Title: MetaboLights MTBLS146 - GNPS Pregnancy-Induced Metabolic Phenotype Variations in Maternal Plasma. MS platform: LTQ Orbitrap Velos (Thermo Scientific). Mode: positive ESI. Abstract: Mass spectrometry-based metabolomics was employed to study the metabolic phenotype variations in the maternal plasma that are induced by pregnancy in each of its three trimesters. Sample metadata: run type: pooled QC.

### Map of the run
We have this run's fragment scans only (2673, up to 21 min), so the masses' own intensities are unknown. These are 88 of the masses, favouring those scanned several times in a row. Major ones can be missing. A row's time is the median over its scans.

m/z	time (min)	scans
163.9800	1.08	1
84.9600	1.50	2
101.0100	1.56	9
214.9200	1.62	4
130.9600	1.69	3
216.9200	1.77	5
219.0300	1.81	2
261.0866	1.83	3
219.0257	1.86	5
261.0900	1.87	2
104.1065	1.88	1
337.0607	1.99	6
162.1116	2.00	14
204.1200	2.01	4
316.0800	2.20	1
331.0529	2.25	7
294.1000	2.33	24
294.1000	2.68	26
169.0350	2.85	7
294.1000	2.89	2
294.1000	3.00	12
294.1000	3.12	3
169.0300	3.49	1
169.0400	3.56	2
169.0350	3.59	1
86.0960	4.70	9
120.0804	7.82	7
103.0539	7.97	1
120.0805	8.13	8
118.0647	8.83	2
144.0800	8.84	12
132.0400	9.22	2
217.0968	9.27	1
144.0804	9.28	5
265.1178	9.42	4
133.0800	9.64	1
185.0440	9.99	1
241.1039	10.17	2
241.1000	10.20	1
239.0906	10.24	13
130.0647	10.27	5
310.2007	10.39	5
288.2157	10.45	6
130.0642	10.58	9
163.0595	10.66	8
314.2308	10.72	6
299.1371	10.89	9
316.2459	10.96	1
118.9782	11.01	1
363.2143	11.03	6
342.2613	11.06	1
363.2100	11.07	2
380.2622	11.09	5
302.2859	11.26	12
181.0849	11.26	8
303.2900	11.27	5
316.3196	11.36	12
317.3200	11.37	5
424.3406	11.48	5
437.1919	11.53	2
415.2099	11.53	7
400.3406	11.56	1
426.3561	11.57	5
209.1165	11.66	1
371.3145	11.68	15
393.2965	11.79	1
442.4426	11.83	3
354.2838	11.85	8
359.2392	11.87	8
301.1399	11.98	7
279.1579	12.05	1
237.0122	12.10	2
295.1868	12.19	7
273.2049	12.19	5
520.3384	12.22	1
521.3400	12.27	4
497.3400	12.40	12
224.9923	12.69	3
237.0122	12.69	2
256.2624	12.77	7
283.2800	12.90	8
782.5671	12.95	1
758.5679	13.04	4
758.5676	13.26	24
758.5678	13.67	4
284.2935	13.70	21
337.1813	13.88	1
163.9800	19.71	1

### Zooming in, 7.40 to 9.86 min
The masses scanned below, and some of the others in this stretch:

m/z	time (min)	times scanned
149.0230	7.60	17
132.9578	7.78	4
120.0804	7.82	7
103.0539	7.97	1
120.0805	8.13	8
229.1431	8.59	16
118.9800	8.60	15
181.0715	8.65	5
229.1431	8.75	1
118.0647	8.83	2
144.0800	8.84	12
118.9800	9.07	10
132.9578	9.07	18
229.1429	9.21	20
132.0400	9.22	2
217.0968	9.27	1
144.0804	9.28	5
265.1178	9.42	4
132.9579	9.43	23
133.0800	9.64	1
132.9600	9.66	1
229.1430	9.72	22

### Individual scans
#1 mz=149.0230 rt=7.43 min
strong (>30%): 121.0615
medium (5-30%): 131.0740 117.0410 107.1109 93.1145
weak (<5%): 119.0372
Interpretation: Best ion formula, uncertain: C8H5O3+. This scan alone may not settle the call. Some main peaks are unassigned, so the spectrum may be mixed.

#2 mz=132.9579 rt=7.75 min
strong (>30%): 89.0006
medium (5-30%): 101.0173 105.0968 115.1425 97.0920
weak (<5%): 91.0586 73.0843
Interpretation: Likely inorganic or metal-containing ion. This scan alone may not settle the call. (p = 0.72)

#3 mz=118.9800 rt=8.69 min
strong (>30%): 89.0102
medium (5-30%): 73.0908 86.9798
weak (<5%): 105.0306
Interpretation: Likely inorganic or metal-containing ion. This scan alone may not settle the call. (p = 0.78)

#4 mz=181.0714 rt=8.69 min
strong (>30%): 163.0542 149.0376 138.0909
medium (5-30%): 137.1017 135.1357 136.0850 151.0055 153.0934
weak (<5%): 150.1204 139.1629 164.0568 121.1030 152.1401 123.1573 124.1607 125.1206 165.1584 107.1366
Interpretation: The ion is C7H9N4O2+. This scan alone may not settle the call. Some main peaks are unassigned, so the spectrum may be mixed.

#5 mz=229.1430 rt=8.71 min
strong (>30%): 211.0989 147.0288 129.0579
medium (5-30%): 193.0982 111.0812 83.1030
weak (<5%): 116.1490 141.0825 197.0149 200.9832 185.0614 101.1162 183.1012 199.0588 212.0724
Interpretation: Best ion formula, uncertain: C12H21O4+. This scan alone may not settle the call. Some main peaks are unassigned, so the spectrum may be mixed.

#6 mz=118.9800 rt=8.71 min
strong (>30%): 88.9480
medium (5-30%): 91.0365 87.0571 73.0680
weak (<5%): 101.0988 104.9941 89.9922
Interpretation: Likely inorganic or metal-containing ion. This scan alone may not settle the call. (p = 0.78)

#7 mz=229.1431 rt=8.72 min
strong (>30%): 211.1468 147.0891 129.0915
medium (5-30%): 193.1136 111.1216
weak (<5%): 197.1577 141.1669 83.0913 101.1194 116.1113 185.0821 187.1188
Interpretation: Best ion formula, uncertain: C12H21O4+. This scan alone may not settle the call. Some main peaks are unassigned, so the spectrum may be mixed.

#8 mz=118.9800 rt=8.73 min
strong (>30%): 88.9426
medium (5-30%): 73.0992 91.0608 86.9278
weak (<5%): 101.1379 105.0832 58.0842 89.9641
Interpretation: Likely inorganic or metal-containing ion. This scan alone may not settle the call. (p = 0.78)

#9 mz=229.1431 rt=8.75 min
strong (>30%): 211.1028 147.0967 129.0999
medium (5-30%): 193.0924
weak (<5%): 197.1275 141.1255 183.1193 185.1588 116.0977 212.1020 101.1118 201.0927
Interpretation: Best ion formula, uncertain: C12H21O4+. This scan alone may not settle the call. Some main peaks are unassigned, so the spectrum may be mixed.

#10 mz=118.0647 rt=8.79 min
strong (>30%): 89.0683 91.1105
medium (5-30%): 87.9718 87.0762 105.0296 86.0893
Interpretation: Best ion formula, uncertain: C8H8N+. This scan alone may not settle the call. Some main peaks are unassigned, so the spectrum may be mixed.

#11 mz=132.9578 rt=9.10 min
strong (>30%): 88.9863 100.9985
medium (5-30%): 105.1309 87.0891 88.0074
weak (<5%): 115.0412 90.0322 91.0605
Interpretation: Likely inorganic or metal-containing ion. This scan alone may not settle the call. (p = 0.72)

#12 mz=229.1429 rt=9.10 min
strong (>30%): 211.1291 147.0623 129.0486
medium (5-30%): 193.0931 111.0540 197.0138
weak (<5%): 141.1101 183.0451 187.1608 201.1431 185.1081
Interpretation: Best ion formula, uncertain: C12H21O4+. This scan alone may not settle the call.

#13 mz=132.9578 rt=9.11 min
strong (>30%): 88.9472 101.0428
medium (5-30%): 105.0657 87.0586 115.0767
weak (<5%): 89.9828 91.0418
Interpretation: Likely inorganic or metal-containing ion. This scan alone may not settle the call. (p = 0.69)

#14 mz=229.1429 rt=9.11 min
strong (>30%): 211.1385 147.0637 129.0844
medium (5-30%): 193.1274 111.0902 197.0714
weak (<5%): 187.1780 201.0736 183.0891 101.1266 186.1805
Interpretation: Best ion formula, uncertain: C12H21O4+. This scan alone may not settle the call. Some main peaks are unassigned, so the spectrum may be mixed.

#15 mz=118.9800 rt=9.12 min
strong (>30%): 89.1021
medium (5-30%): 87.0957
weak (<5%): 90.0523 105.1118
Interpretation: Likely inorganic or metal-containing ion. This scan alone may not settle the call. (p = 0.78)

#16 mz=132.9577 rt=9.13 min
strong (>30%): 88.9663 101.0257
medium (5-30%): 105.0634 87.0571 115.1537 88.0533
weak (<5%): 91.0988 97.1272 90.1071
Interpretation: Likely inorganic or metal-containing ion. This scan alone may not settle the call. (p = 0.76)

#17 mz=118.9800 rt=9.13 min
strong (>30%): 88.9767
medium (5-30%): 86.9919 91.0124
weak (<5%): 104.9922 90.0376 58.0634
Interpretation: Likely inorganic or metal-containing ion. This scan alone may not settle the call. (p = 0.78)

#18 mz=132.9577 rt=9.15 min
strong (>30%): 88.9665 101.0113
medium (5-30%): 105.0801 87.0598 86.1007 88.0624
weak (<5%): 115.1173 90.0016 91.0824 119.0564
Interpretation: Likely inorganic or metal-containing ion. This scan alone may not settle the call. (p = 0.72)

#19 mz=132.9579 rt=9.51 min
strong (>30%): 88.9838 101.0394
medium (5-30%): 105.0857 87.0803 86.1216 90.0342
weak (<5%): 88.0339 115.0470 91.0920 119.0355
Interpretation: Likely inorganic or metal-containing ion. This scan alone may not settle the call. (p = 0.78)

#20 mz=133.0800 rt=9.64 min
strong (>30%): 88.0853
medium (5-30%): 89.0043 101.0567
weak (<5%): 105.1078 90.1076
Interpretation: Best ion formula, uncertain: C5H13N2S+. This scan alone may not settle the call. Some main peaks are unassigned, so the spectrum may be mixed.

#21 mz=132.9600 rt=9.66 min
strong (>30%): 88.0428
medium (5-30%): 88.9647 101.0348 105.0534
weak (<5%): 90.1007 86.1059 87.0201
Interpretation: Likely inorganic or metal-containing ion. This scan alone may not settle the call. (p = 0.78)

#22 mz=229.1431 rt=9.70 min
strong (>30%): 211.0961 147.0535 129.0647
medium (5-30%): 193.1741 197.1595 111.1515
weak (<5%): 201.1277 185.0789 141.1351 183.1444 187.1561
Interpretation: The ion is C12H21O4+. This scan alone may not settle the call. Some main peaks are unassigned, so the spectrum may be mixed.

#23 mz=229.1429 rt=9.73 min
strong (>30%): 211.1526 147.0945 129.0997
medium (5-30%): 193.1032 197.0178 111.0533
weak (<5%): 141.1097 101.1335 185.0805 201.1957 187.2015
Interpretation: Best ion formula, uncertain: C12H21O4+. This scan alone may not settle the call. Some main peaks are unassigned, so the spectrum may be mixed.

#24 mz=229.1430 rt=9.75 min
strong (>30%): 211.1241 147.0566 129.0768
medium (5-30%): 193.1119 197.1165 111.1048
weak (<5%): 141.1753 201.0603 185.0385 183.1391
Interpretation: Best ion formula, uncertain: C12H21O4+. This scan alone may not settle the call. Some main peaks are unassigned, so the spectrum may be mixed.

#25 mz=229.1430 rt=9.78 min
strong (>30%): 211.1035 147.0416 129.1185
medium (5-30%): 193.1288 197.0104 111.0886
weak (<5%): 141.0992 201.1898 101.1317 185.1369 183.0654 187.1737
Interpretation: Best ion formula, uncertain: C12H21O4+. This scan alone may not settle the call. Some main peaks are unassigned, so the spectrum may be mixed.

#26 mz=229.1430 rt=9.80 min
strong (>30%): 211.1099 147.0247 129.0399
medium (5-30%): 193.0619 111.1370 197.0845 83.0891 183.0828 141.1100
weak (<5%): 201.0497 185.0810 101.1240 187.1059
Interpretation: Best ion formula, uncertain: C12H21O4+. This scan alone may not settle the call. Some main peaks are unassigned, so the spectrum may be mixed.

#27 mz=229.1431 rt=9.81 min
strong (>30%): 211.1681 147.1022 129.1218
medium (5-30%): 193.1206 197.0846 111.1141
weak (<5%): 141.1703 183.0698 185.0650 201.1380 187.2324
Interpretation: Best ion formula, uncertain: C12H21O4+. This scan alone may not settle the call. Some main peaks are unassigned, so the spectrum may be mixed.

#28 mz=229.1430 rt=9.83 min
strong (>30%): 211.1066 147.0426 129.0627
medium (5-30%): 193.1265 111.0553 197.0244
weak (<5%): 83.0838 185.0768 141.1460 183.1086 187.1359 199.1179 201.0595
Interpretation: Best ion formula, uncertain: C12H21O4+. This scan alone may not settle the call. Some main peaks are unassigned, so the spectrum may be mixed.

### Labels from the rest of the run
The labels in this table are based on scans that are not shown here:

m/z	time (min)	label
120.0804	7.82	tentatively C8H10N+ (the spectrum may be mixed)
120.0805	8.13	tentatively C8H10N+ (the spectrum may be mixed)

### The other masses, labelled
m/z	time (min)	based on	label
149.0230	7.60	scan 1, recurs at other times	tentatively C8H5O3+ (the spectrum may be mixed) (perhaps background, or a peak's tail)
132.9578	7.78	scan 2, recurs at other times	probably an inorganic or metal-containing ion (perhaps background, or a peak's tail)
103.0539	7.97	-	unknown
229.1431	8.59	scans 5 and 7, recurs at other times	tentatively C12H21O4+ (the spectrum may be mixed) (perhaps background, or a peak's tail)
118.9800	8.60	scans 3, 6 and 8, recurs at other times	probably an inorganic or metal-containing ion (perhaps background, or a peak's tail)
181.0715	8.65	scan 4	probably C7H9N4O2+ (the spectrum may be mixed)
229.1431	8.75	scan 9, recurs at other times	tentatively C12H21O4+ (the spectrum may be mixed) (perhaps background, or a peak's tail)
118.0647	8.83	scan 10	tentatively C8H8N+ (the spectrum may be mixed)
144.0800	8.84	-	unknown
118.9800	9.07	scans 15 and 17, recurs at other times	probably an inorganic or metal-containing ion (perhaps background, or a peak's tail)
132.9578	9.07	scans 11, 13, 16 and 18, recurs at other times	probably an inorganic or metal-containing ion (perhaps background, or a peak's tail)
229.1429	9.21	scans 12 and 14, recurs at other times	tentatively C12H21O4+ (perhaps background, or a peak's tail)
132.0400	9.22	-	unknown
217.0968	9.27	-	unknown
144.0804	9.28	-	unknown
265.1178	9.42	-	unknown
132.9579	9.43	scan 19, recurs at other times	probably an inorganic or metal-containing ion (perhaps background, or a peak's tail)
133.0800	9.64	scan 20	tentatively C5H13N2S+ (the spectrum may be mixed)
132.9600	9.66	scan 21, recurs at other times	probably an inorganic or metal-containing ion (perhaps background, or a peak's tail)
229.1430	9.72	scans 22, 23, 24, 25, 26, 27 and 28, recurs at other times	probably C12H21O4+ (the spectrum may be mixed) (perhaps background, or a peak's tail)